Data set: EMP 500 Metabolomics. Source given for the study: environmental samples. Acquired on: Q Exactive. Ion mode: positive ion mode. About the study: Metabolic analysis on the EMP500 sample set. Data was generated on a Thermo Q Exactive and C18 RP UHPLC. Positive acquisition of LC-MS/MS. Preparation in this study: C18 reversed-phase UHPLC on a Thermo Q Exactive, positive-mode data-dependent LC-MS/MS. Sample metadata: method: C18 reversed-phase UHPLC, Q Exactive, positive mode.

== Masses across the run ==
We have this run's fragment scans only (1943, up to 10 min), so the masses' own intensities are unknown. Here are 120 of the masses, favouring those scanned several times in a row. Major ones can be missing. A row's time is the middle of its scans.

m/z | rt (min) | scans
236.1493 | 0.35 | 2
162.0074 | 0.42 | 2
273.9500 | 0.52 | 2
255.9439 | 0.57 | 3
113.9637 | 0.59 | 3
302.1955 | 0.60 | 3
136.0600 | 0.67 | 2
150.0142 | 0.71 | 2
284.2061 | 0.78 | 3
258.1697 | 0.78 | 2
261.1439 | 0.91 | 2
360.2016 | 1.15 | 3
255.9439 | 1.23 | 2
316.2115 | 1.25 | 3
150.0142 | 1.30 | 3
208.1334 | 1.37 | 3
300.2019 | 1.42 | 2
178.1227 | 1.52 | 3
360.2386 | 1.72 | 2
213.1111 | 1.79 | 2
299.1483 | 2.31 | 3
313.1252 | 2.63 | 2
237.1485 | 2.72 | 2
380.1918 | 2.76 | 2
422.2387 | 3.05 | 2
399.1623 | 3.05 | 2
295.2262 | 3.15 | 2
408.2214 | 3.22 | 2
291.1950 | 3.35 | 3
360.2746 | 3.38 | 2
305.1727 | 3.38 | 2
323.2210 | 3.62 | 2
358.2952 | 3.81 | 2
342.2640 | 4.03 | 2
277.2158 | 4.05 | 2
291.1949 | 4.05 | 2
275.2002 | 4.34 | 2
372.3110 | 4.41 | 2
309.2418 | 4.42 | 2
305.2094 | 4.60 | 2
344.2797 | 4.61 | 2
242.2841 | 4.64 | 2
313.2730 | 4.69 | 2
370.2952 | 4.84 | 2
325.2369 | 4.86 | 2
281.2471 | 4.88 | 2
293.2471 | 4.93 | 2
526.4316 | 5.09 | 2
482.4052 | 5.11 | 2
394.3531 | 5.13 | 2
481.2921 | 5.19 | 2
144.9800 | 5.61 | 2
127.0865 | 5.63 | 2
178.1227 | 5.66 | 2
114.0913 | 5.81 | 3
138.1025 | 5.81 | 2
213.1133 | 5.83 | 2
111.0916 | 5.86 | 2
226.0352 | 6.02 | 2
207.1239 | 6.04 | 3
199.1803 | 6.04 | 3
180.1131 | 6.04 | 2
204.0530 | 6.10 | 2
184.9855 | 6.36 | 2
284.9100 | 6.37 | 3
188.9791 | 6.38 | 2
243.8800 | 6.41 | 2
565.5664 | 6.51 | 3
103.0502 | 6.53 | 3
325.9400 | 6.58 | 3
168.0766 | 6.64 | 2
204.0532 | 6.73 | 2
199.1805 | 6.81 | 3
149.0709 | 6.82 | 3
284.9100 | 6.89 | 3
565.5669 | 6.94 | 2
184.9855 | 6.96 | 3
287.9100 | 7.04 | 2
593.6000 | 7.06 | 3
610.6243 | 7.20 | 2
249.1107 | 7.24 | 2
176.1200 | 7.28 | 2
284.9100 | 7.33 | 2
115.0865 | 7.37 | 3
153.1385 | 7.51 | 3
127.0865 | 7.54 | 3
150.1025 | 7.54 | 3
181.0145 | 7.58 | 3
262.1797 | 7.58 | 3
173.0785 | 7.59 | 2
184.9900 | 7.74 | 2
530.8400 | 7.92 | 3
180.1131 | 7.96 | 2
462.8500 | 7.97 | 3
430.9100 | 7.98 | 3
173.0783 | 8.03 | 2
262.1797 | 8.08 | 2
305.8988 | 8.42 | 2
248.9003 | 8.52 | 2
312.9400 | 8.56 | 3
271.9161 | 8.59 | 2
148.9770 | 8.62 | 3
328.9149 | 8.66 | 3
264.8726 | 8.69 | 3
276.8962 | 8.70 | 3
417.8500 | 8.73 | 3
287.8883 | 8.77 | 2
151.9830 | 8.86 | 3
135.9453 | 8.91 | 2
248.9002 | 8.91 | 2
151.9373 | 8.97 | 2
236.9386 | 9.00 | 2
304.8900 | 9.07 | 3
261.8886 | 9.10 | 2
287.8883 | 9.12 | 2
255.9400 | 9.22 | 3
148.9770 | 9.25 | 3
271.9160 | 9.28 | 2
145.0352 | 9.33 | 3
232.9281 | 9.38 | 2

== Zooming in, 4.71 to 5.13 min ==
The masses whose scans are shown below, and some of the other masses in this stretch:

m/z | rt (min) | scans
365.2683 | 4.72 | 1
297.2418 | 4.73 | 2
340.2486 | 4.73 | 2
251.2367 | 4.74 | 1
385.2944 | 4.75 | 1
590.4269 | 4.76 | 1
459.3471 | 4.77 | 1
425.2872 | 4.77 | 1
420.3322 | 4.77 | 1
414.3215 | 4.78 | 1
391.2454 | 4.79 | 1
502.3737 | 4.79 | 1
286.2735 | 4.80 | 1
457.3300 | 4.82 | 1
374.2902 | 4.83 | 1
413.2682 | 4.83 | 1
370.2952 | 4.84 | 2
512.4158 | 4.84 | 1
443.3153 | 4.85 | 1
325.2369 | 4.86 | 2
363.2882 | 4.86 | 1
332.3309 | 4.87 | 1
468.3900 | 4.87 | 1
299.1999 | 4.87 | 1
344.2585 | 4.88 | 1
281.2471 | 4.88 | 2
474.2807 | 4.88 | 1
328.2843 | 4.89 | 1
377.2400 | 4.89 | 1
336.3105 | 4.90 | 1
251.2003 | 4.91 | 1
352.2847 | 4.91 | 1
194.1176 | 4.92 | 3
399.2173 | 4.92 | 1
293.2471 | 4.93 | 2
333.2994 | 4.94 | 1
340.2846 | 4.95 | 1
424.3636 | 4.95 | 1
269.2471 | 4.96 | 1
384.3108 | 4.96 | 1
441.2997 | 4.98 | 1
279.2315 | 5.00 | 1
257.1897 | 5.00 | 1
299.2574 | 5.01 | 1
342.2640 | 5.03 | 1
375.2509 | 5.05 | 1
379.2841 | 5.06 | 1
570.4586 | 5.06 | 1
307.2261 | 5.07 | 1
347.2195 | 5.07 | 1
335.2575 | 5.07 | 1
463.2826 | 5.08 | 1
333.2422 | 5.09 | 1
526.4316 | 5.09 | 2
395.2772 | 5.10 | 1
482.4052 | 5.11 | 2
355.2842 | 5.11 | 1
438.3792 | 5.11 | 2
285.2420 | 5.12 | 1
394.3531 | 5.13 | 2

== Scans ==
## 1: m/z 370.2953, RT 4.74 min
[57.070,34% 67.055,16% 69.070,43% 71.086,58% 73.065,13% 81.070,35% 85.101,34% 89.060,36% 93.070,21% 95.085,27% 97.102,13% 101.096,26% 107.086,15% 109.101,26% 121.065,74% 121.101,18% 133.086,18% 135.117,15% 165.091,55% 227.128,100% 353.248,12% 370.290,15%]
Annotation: C21H40NO4+; most likely C21H36O4 as [M+NH4]+. No structure assigned. A better scan would help confirm this.
Peak assignments: m/z 227.128 C12H19O4+ (C9H21N lost) | m/z 165.091 C10H13O2+ | m/z 135.117 C10H15+ | m/z 121.101 C9H13+ | m/z 121.065 C8H9O+ | m/z 109.101 C8H13+ | m/z 107.086 C8H11+ | m/z 101.096 C6H13O+ | m/z 97.102 C7H13+ | m/z 95.085 C7H11+ | m/z 93.070 C7H9+ | m/z 85.101 C6H13+ | m/z 81.070 C6H9+ | m/z 73.065 C4H9O+ | m/z 71.086 C5H11+ | m/z 69.070 C5H9+ | m/z 67.055 C5H7+ | m/z 57.070 C4H9+

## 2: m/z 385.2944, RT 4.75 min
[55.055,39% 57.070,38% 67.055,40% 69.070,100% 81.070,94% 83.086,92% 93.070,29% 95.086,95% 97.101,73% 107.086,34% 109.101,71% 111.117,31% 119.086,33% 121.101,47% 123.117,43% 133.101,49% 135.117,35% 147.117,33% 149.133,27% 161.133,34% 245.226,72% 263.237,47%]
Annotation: C22H41O5+; most likely C22H40O5 as [M+H]+. No structure assigned.
Peak assignments: m/z 263.237 C18H31O+ (C4H10O4 lost) | m/z 161.133 C12H17+ | m/z 149.133 C11H17+ | m/z 147.117 C11H15+ | m/z 135.117 C10H15+ | m/z 133.101 C10H13+ | m/z 123.117 C9H15+ | m/z 121.101 C9H13+ | m/z 119.086 C9H11+ | m/z 111.117 C8H15+ | m/z 109.101 C8H13+ | m/z 107.086 C8H11+ | m/z 97.101 C7H13+ | m/z 95.086 C7H11+ | m/z 93.070 C7H9+ | m/z 83.086 C6H11+ | m/z 81.070 C6H9+ | m/z 69.070 C5H9+ | m/z 67.055 C5H7+ | m/z 57.070 C4H9+ | m/z 55.055 C4H7+

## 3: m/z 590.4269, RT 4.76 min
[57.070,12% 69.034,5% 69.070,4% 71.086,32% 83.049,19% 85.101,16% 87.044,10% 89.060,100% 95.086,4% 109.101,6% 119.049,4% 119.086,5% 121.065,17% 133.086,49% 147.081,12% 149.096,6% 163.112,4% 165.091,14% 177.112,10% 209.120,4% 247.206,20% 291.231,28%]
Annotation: Tentatively CCCCCCCCCc1ccc(OCCOCCOCCOCCOCCOCCOCCOCCO)cc1 or a related isomer (C31H56O9, [M+NH4]+). Likely class: Phenol ethers.
Peak assignments: m/z 291.231 C19H31O2+ | m/z 247.206 C17H27O+ | m/z 165.091 C10H13O2+ | m/z 163.112 C11H15O+ | m/z 149.096 C10H13O+ | m/z 147.081 C10H11O+ | m/z 121.065 C8H9O+ | m/z 119.086 C9H11+ | m/z 109.101 C8H13+ | m/z 95.086 C7H11+ | m/z 87.044 C4H7O2+ | m/z 85.101 C6H13+ | m/z 83.049 C5H7O+ | m/z 71.086 C5H11+ | m/z 69.034 C4H5O+ | m/z 57.070 C4H9+
Ranked candidates for C31H56O9 [M+NH4]+: CCCCCCCCCc1ccc(OCCOCCOCCOCCOCCOCCOCCOCCO)cc1 (0.42) | CCCCCCC(C)(C)c1ccc(OCCOCCOCCOCCOCCOCCOCCOCCO)cc1 (0.07) | CCC(C)CCC(CC)c1ccc(OCCOCCOCCOCCOCCOCCOCCOCCO)cc1 (0.03) | not listed (0.48)

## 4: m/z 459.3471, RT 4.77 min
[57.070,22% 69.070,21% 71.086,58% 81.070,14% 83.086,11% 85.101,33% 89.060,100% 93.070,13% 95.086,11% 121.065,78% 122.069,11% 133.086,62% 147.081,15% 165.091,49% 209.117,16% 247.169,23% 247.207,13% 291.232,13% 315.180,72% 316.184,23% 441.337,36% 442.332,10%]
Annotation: Best ion formula, uncertain: C29H47O4+. A better scan would help confirm this.
Peak assignments: m/z 441.337 C29H45O3+ (H2O lost) | m/z 291.232 C19H31O2+ (C10H16O2 lost) | m/z 247.207 C17H27O+ | m/z 247.169 C16H23O2+ | m/z 209.117 C12H17O3+ | m/z 165.091 C10H13O2+ | m/z 147.081 C10H11O+ | m/z 121.065 C8H9O+ | m/z 95.086 C7H11+ | m/z 93.070 C7H9+ | m/z 85.101 C6H13+ | m/z 83.086 C6H11+ | m/z 81.070 C6H9+ | m/z 71.086 C5H11+ | m/z 69.070 C5H9+ | m/z 57.070 C4H9+

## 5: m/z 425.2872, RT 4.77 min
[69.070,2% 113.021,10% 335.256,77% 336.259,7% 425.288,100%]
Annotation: Tentatively Span 40, CCCCCCCCCCCCCCCC(=O)OCC(O)C1OCC(O)C1O or a related isomer (C22H42O6, [M+Na]+).
Peak assignments: m/z 425.288 precursor | m/z 335.256 C19H36NaO3+ (C3H6O3 lost) | m/z 113.021 C3H6NaO3+
Ranked candidates for C22H42O6 [M+Na]+: Span 40, CCCCCCCCCCCCCCCC(=O)OCC(O)C1OCC(O)C1O (0.39) | not listed (0.61)

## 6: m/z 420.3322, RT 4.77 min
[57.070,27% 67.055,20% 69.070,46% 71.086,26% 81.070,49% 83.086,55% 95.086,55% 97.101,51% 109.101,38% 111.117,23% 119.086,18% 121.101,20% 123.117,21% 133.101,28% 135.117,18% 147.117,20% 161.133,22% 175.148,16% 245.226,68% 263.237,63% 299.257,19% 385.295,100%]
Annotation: Elutes with scan 5, and the two masses fit one molecule, C22H42O6, as [M+Na]+ there and [M+NH4]+ here. The ion is then C22H46NO6+.
Peak assignments: m/z 385.295 C22H41O5+ (H2O + NH3 lost) | m/z 299.257 C18H35O3+ (C4H11NO3 lost) | m/z 175.148 C13H19+ | m/z 161.133 C12H17+ | m/z 147.117 C11H15+ | m/z 135.117 C10H15+ | m/z 133.101 C10H13+ | m/z 123.117 C9H15+ | m/z 121.101 C9H13+ | m/z 119.086 C9H11+ | m/z 111.117 C8H15+ | m/z 109.101 C8H13+ | m/z 97.101 C7H13+ | m/z 95.086 C7H11+ | m/z 83.086 C6H11+ | m/z 81.070 C6H9+ | m/z 71.086 C5H11+ | m/z 69.070 C5H9+ | m/z 67.055 C5H7+ | m/z 57.070 C4H9+

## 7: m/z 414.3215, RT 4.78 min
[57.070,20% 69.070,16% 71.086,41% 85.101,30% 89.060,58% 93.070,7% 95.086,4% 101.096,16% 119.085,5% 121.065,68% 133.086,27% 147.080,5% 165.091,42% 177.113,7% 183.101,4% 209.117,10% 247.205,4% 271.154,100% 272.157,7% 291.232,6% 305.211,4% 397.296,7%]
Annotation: Tentatively nonoxynol 4, CCCCCCCCCc1ccc(OCCOCCOCCOCCO)cc1 or a related isomer (C23H40O5, [M+NH4]+).
Peak assignments: m/z 397.296 C23H41O5+ (NH3 lost) | m/z 271.154 C14H23O5+ (C9H21N lost) | m/z 209.117 C12H17O3+ | m/z 183.101 C10H15O3+ | m/z 165.091 C10H13O2+ | m/z 147.080 C10H11O+ | m/z 121.065 C8H9O+ | m/z 119.085 C9H11+ | m/z 101.096 C6H13O+ | m/z 95.086 C7H11+ | m/z 93.070 C7H9+ | m/z 85.101 C6H13+ | m/z 71.086 C5H11+ | m/z 69.070 C5H9+ | m/z 57.070 C4H9+

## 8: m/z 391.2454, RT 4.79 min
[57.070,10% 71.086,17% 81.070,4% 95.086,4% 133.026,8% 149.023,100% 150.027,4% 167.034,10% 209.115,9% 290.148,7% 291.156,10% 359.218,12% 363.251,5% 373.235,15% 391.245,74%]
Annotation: C21H36NaO5+; most likely C21H36O5 as [M+Na]+. No structure assigned. A better scan would help confirm this.
Peak assignments: m/z 391.245 precursor | m/z 373.235 C21H34NaO4+ (H2O lost) | m/z 363.251 C20H36NaO4+ (CO lost) | m/z 359.218 C20H32NaO4+ (CH4O lost) | m/z 291.156 C15H24NaO4+ (C6H12O lost) | m/z 209.115 C10H18NaO3+ (C11H18O2 lost) | m/z 167.034 C8H7O4+ | m/z 149.023 C8H5O3+ | m/z 133.026 C6H6NaO2+ | m/z 71.086 C5H11+ | m/z 57.070 C4H9+

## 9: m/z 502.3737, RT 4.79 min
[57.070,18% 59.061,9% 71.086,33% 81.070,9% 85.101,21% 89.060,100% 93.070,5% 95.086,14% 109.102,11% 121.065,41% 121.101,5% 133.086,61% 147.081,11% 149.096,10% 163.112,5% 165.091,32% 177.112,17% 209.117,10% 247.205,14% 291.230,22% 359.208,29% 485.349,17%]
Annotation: Tentatively CCCCCCCCCc1ccc(OCCOCCOCCOCCOCCOCCO)cc1 or a related isomer (C27H48O7, [M+NH4]+).
Peak assignments: m/z 485.349 C27H49O7+ (NH3 lost) | m/z 359.208 C18H31O7+ (C9H21N lost) | m/z 247.205 C17H27O+ | m/z 209.117 C12H17O3+ | m/z 165.091 C10H13O2+ | m/z 163.112 C11H15O+ | m/z 149.096 C10H13O+ | m/z 147.081 C10H11O+ | m/z 121.101 C9H13+ | m/z 121.065 C8H9O+ | m/z 109.102 C8H13+ | m/z 95.086 C7H11+ | m/z 93.070 C7H9+ | m/z 85.101 C6H13+ | m/z 81.070 C6H9+ | m/z 71.086 C5H11+ | m/z 57.070 C4H9+
Ranked candidates for C27H48O7 [M+NH4]+: CCCCCCCCCc1ccc(OCCOCCOCCOCCOCCOCCO)cc1 (0.19) | CCCCCCC(C)(C)c1ccc(OCCOCCOCCOCCOCCOCCO)cc1 (0.06) | CCCCCCCCCc1ccccc1OCCOCCOCCOCCOCCOCCO (0.03) | not listed (0.72)

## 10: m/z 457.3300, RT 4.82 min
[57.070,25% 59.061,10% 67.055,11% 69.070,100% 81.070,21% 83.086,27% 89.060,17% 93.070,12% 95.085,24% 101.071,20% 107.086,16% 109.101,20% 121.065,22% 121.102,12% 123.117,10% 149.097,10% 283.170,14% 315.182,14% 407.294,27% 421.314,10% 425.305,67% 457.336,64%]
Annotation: Mass differences fit CH4O to 425.305. Tentative formulas, best first: C29H45O4+ 0.79. If C29H45O4+: assigned product ions: 425.305 C28H41O3+, 407.294 C28H39O2+, 283.170 C19H23O2+, 149.097 C10H13O+, 123.117 C9H15+, 121.102 C9H13+, 121.065 C8H9O+, 109.101 C8H13+, 107.086 C8H11+, 95.085 C7H11+, 93.070 C7H9+, 83.086 C6H11+, 81.070 C6H9+, 69.070 C5H9+, 67.055 C5H7+, 57.070 C4H9+. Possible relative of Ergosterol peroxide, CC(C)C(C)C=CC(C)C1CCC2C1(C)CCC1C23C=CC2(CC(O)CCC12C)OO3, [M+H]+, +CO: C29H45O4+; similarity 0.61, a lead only.

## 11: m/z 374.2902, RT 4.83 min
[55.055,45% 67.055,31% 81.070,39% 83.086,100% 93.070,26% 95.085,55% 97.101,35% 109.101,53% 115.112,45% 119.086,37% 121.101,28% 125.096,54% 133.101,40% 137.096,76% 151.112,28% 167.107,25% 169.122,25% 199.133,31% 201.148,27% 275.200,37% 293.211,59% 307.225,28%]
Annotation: C20H40NO5+; most likely C20H36O5 as [M+NH4]+. No structure assigned.
Peak assignments: m/z 307.225 C19H31O3+ | m/z 293.211 C18H29O3+ | m/z 275.200 C18H27O2+ | m/z 201.148 C11H21O3+ (C9H19NO2 lost) | m/z 199.133 C11H19O3+ (C9H21NO2 lost) | m/z 169.122 C10H17O2+ | m/z 167.107 C10H15O2+ | m/z 151.112 C10H15O+ | m/z 137.096 C9H13O+ | m/z 133.101 C10H13+ | m/z 125.096 C8H13O+ | m/z 121.101 C9H13+ | m/z 119.086 C9H11+ | m/z 115.112 C7H15O+ | m/z 109.101 C8H13+ | m/z 97.101 C7H13+ | m/z 95.085 C7H11+ | m/z 93.070 C7H9+ | m/z 83.086 C6H11+ | m/z 81.070 C6H9+ | m/z 67.055 C5H7+ | m/z 55.055 C4H7+

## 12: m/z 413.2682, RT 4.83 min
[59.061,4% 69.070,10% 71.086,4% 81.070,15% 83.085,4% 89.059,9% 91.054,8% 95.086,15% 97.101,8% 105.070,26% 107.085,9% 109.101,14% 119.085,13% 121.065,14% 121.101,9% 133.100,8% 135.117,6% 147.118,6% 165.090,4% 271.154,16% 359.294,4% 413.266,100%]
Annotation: Low-mass fragments fit 147.118 C11H15+, 135.117 C10H15+, 133.100 C10H13+, 121.101 C9H13+, 121.065 C8H9O+, 119.085 C9H11+, 109.101 C8H13+, 107.085 C8H11+, 105.070 C8H9+, 97.101 C7H13+, 95.086 C7H11+, 91.054 C7H7+, 89.059 C4H9O2+, 83.085 C6H11+, 81.070 C6H9+, 71.086 C5H11+, 69.070 C5H9+, 59.061 C2H7N2+. Possible markers: 91.054 (benzyl or tropylium), 89.059 (polyethylene glycol unit).

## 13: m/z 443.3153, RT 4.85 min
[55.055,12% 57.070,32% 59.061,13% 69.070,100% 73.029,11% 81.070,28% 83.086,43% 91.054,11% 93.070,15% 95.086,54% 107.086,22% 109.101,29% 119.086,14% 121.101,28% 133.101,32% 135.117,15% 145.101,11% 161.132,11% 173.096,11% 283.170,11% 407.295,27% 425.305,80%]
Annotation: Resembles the [M+H]+ spectrum of Ergosterol peroxide (CC(C)C(C)C=CC(C)C1CCC2C1(C)CCC1C23C=CC2(CC(O)CCC12C)OO3, m/z 429.3363); the precursor differs by +O -H2. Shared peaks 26, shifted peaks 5. Likely C28H42O4, observed as [M+H]+. The scaffold is a hypothesis.
Peak assignments: m/z 425.305 C28H41O3+ (H2O lost) | m/z 407.295 C28H39O2+ (2 H2O lost) | m/z 283.170 C19H23O2+ (C9H20O2 lost) | m/z 173.096 C12H13O+ | m/z 161.132 C12H17+ | m/z 145.101 C11H13+ | m/z 135.117 C10H15+ | m/z 133.101 C10H13+ | m/z 121.101 C9H13+ | m/z 119.086 C9H11+ | m/z 109.101 C8H13+ | m/z 107.086 C8H11+ | m/z 95.086 C7H11+ | m/z 93.070 C7H9+ | m/z 83.086 C6H11+ | m/z 81.070 C6H9+ | m/z 69.070 C5H9+ | m/z 57.070 C4H9+ | m/z 55.055 C4H7+

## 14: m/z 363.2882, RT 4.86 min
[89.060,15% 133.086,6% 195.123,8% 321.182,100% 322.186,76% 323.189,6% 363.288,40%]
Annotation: Ion formula C23H39O3+; adduct and structure open. A better scan would help confirm this. Much of the strong signal is not assigned to this ion.

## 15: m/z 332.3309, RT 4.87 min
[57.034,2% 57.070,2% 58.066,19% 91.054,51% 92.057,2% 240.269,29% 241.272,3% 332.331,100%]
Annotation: [M]+ of C23H42N; probably Benzyl-dimethyl-tetradecylammonium, CCCCCCCCCCCCCC[N+](C)(C)Cc1ccccc1 or a near isomer. Likely class: Benzene and substituted derivatives.
Peak assignments: m/z 332.331 precursor | m/z 240.269 C16H34N+ (C7H8 lost) | m/z 91.054 C7H7+ | m/z 58.066 C3H8N+

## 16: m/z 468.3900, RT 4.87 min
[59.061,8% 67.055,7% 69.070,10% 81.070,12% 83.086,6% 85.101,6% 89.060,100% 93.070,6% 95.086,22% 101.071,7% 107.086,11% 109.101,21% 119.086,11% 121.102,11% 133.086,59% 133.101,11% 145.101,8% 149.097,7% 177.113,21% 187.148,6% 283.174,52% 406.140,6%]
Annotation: C24H54NO7+; most likely C24H50O7 as [M+NH4]+. No structure assigned.
Peak assignments: m/z 283.174 C12H27O7+ (C12H27N lost) | m/z 187.148 C14H19+ | m/z 145.101 C11H13+ | m/z 133.101 C10H13+ | m/z 121.102 C9H13+ | m/z 119.086 C9H11+ | m/z 109.101 C8H13+ | m/z 107.086 C8H11+ | m/z 95.086 C7H11+ | m/z 93.070 C7H9+ | m/z 85.101 C6H13+ | m/z 83.086 C6H11+ | m/z 81.070 C6H9+ | m/z 69.070 C5H9+ | m/z 67.055 C5H7+
Ranked candidates for C24H50O7 [M+NH4]+: Hexaethylene glycol monododecyl ether, CCCCCCCCCCCCOCCOCCOCCOCCOCCOCCO (0.52) | not listed (0.48)

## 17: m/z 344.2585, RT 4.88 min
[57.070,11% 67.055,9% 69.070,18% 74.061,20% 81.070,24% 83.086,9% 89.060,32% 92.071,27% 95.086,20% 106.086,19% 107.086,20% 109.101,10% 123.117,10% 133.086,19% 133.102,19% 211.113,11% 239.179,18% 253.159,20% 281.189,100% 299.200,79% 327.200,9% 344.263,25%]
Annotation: Ion formula C22H34NO2+; adduct and structure open.
Peak assignments: m/z 344.263 precursor | m/z 299.200 C20H27O2+ (C2H7N lost) | m/z 281.189 C20H25O+ | m/z 239.179 C18H23+ (C4H11NO2 lost) | m/z 133.102 C10H13+ | m/z 123.117 C9H15+ | m/z 109.101 C8H13+ | m/z 107.086 C8H11+ | m/z 95.086 C7H11+ | m/z 83.086 C6H11+ | m/z 81.070 C6H9+ | m/z 69.070 C5H9+ | m/z 67.055 C5H7+ | m/z 57.070 C4H9+

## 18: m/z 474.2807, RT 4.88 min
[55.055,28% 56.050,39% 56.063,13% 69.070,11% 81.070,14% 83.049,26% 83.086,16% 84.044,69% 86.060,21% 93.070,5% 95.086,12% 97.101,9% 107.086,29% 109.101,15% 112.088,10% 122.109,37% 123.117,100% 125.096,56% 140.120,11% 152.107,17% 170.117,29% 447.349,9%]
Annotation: C22H40N3O8+; most likely C22H36N2O8 as [M+NH4]+. No structure assigned. This ion alone may not settle the call.
Peak assignments: m/z 170.117 C9H16NO2+ | m/z 152.107 C9H14NO+ | m/z 125.096 C8H13O+ | m/z 123.117 C9H15+ | m/z 109.101 C8H13+ | m/z 107.086 C8H11+ | m/z 97.101 C7H13+ | m/z 95.086 C7H11+ | m/z 93.070 C7H9+ | m/z 86.060 C4H8NO+ | m/z 84.044 C4H6NO+ | m/z 83.086 C6H11+ | m/z 83.049 C5H7O+ | m/z 81.070 C6H9+ | m/z 69.070 C5H9+ | m/z 56.050 C3H6N+ | m/z 55.055 C4H7+

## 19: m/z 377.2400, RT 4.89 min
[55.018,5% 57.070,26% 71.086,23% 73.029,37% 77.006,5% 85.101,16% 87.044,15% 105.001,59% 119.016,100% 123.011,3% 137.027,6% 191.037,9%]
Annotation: Low-mass fragments fit 87.044 C4H7O2+, 85.101 C6H13+, 73.029 C3H5O2+, 71.086 C5H11+, 57.070 C4H9+, 55.018 C3H3O+.

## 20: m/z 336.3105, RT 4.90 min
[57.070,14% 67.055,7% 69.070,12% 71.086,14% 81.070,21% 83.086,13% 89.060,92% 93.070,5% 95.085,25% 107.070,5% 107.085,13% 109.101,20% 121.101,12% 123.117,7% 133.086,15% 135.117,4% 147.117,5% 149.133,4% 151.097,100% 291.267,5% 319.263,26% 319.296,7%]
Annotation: [M+NH4]+ of C18H38O4; probably Triethylene Glycol Monododecyl Ether, CCCCCCCCCCCCOCCOCCOCCO or a near isomer. Likely class: Organooxygen compounds.
Peak assignments: m/z 151.097 C6H15O4+ (C12H27N lost) | m/z 149.133 C11H17+ | m/z 147.117 C11H15+ | m/z 135.117 C10H15+ | m/z 123.117 C9H15+ | m/z 121.101 C9H13+ | m/z 109.101 C8H13+ | m/z 107.085 C8H11+ | m/z 107.070 C4H11O3+ | m/z 95.085 C7H11+ | m/z 93.070 C7H9+ | m/z 83.086 C6H11+ | m/z 81.070 C6H9+ | m/z 71.086 C5H11+ | m/z 69.070 C5H9+ | m/z 67.055 C5H7+ | m/z 57.070 C4H9+
Ranked candidates for C18H38O4 [M+NH4]+: Triethylene Glycol Monododecyl Ether, CCCCCCCCCCCCOCCOCCOCCO (0.49) | not listed (0.51)

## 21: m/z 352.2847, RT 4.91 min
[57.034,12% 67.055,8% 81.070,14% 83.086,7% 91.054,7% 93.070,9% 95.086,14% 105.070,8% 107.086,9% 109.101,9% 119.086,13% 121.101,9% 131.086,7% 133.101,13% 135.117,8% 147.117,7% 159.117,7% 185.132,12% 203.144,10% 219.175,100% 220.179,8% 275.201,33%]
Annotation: C21H38NO3+; most likely C21H34O3 as [M+NH4]+. No structure assigned.
Peak assignments: m/z 275.201 C18H27O2+ | m/z 219.175 C15H23O+ (C6H15NO2 lost) | m/z 185.132 C14H17+ | m/z 159.117 C12H15+ | m/z 147.117 C11H15+ | m/z 135.117 C10H15+ | m/z 133.101 C10H13+ | m/z 131.086 C10H11+ | m/z 121.101 C9H13+ | m/z 119.086 C9H11+ | m/z 109.101 C8H13+ | m/z 107.086 C8H11+ | m/z 105.070 C8H9+ | m/z 95.086 C7H11+ | m/z 93.070 C7H9+ | m/z 91.054 C7H7+ | m/z 83.086 C6H11+ | m/z 81.070 C6H9+ | m/z 67.055 C5H7+ | m/z 57.034 C3H5O+

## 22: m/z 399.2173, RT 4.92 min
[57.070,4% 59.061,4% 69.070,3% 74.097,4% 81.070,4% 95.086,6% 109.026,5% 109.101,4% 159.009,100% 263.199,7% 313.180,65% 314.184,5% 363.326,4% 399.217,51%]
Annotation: Best ion formula, uncertain: C19H36NaO5S+.
Peak assignments: m/z 399.217 precursor | m/z 313.180 C15H30NaO3S+ (C4H6O2 lost) | m/z 263.199 C15H28NaO2+ (C4H8O3S lost) | m/z 109.101 C8H13+ | m/z 109.026 C4H6NaO2+ | m/z 95.086 C7H11+ | m/z 81.070 C6H9+

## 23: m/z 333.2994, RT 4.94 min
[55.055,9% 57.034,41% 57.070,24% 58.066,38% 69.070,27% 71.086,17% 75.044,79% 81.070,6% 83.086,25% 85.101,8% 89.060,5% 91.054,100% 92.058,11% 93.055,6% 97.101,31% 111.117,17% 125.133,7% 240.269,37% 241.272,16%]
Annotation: Best ion formula, uncertain: C19H41O4+.
Peak assignments: m/z 125.133 C9H17+ | m/z 111.117 C8H15+ | m/z 97.101 C7H13+ | m/z 93.055 C3H9O3+ | m/z 91.054 C7H7+ | m/z 85.101 C6H13+ | m/z 83.086 C6H11+ | m/z 81.070 C6H9+ | m/z 75.044 C3H7O2+ | m/z 71.086 C5H11+ | m/z 69.070 C5H9+ | m/z 57.070 C4H9+ | m/z 57.034 C3H5O+ | m/z 55.055 C4H7+
Ranked candidates for C19H40O4 [M+H]+: 3-(1-hydroxyhexadecan-2-yloxy)propane-1,2-diol, CCCCCCCCCCCCCCC(CO)OCC(O)CO (0.14) | 1-O-(2R-hydroxy-hexadecyl)-glycerol, CCCCCCCCCCCCCCC(O)COCC(O)CO (0.11) | 1-O-(1-hydroxyhexadecyl)-glycerol, CCCCCCCCCCCCCCCC(O)OCC(O)CO (0.06) | 3-(1-hydroxyhexadecan-6-yloxy)propane-1,2-diol, CCCCCCCCCCC(CCCCCO)OCC(O)CO (0.06) | 3-(2-tetradecoxyethoxy)propane-1,2-diol, CCCCCCCCCCCCCCOCCOCC(O)CO (0.03) | not listed (0.60)

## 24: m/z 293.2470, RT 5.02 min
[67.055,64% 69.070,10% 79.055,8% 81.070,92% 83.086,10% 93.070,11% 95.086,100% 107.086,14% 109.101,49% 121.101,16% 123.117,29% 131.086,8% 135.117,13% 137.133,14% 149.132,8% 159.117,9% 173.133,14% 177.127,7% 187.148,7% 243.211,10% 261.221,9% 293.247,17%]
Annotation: A weak lead: FA 18:3 methyl ester, C19H32O2, [M+H]+.
Peak assignments: m/z 293.247 precursor | m/z 261.221 C18H29O+ (CH4O lost) | m/z 243.211 C18H27+ | m/z 177.127 C12H17O+ (C7H16O lost) | m/z 159.117 C12H15+ | m/z 149.132 C11H17+ (C8H16O2 lost) | m/z 137.133 C10H17+ (C9H16O2 lost) | m/z 135.117 C10H15+ (C9H18O2 lost) | m/z 131.086 C10H11+ | m/z 123.117 C9H15+ (C10H18O2 lost) | m/z 121.101 C9H13+ (C10H20O2 lost) | m/z 109.101 C8H13+ (C11H20O2 lost) | m/z 107.086 C8H11+ (C11H22O2 lost) | m/z 95.086 C7H11+ (C12H22O2 lost) | m/z 93.070 C7H9+ | m/z 83.086 C6H11+ | m/z 81.070 C6H9+ | m/z 79.055 C6H7+ | m/z 69.070 C5H9+ | m/z 67.055 C5H7+

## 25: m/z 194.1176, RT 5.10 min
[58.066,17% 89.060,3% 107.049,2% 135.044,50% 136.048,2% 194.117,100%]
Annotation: C11H16NO2+; most likely C11H16NO2 as [M]+. No structure assigned.
Peak assignments: m/z 194.117 precursor | m/z 135.044 C8H7O2+ (C3H9N lost) | m/z 107.049 C7H7O+ (C4H9NO lost) | m/z 58.066 C3H8N+ (C8H8O2 lost)
Ranked candidates for C11H16NO2 [M]+: (4-carboxyphenyl)methyl-trimethylazanium, C[N+](C)(C)Cc1ccc(C(=O)O)cc1 (0.57) | (3-carboxyphenyl)methyl-trimethylazanium, C[N+](C)(C)Cc1cccc(C(=O)O)c1 (0.06) | not listed (0.37)

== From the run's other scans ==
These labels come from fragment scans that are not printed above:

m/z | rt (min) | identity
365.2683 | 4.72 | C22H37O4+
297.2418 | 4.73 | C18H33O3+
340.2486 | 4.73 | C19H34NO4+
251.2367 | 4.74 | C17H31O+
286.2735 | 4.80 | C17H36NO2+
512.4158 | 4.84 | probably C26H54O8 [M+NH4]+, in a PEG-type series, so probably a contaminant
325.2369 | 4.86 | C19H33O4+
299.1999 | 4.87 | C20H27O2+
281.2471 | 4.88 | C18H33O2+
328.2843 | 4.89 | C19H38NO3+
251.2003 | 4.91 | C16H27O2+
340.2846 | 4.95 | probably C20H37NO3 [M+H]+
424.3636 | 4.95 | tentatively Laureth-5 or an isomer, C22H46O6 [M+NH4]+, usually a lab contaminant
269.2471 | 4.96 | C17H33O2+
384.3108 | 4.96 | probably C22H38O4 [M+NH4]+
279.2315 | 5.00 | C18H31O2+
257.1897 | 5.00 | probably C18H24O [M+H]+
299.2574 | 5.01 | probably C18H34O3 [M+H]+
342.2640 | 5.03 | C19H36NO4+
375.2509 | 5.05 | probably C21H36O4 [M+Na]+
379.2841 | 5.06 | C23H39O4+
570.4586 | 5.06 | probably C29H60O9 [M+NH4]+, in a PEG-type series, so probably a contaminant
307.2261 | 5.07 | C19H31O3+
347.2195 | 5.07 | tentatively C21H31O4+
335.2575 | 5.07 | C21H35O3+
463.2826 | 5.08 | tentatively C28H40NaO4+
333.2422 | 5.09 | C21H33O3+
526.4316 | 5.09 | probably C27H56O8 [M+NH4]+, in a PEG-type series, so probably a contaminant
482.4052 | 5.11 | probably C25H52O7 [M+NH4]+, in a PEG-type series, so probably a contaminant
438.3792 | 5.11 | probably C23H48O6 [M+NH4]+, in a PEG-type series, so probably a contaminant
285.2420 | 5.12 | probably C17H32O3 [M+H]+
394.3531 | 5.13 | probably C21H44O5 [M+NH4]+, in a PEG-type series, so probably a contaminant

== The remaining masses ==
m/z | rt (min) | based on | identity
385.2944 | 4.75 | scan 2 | probably C22H40O5 [M+H]+
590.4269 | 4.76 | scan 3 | tentatively CCCCCCCCCc1ccc(OCCOCCOCCOCCOCCOCCOCCOCCO)cc1 or an isomer, C31H56O9 [M+NH4]+, usually a lab contaminant
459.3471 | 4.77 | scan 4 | tentatively C29H47O4+
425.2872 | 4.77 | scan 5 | tentatively Span 40 or an isomer, C22H42O6 [M+Na]+, usually a lab contaminant
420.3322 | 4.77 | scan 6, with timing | probably [M+NH4]+ of the molecule that gives 425.2872 (tentatively Span 40 or an isomer), usually a lab contaminant
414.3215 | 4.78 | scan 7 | tentatively nonoxynol 4 or an isomer, C23H40O5 [M+NH4]+, usually a lab contaminant
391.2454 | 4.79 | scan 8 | probably C21H36O5 [M+Na]+
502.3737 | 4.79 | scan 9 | tentatively CCCCCCCCCc1ccc(OCCOCCOCCOCCOCCOCCO)cc1 or an isomer, C27H48O7 [M+NH4]+, usually a lab contaminant
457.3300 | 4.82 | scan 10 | unassigned
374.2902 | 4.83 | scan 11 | probably C20H36O5 [M+NH4]+
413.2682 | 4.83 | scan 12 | unassigned
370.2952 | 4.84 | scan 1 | probably C21H36O4 [M+NH4]+
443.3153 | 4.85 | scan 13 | probably C28H42O4 [M+H]+
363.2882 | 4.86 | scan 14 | probably C23H39O3+ (the spectrum may be mixed)
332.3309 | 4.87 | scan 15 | likely Benzyl-dimethyl-tetradecylammonium or an isomer, C23H42N [M]+, usually a lab contaminant
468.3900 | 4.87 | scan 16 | probably C24H50O7 [M+NH4]+, in a PEG-type series, so probably a contaminant
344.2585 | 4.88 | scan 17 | C22H34NO2+
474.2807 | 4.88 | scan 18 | probably C22H36N2O8 [M+NH4]+
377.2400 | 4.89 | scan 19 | unassigned
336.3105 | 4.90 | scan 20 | likely Triethylene Glycol Monododecyl Ether or an isomer, C18H38O4 [M+NH4]+, usually a lab contaminant
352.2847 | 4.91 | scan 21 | probably C21H34O3 [M+NH4]+
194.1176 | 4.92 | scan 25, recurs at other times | probably C11H16NO2 [M]+ (perhaps background, or a peak's tail)
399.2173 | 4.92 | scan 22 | tentatively C19H36NaO5S+
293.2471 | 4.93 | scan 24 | tentatively FA 18:3 methyl ester, C19H32O2 [M+H]+
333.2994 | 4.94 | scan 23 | tentatively C19H41O4+
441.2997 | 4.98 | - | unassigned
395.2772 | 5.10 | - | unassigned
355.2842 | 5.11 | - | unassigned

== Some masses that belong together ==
- At 4.77 min, 2 masses probably come from one molecule, tentatively Span 40 or an isomer (C22H42O6), usually a lab contaminant: 425.2872 [M+Na]+ and 420.3322 [M+NH4]+.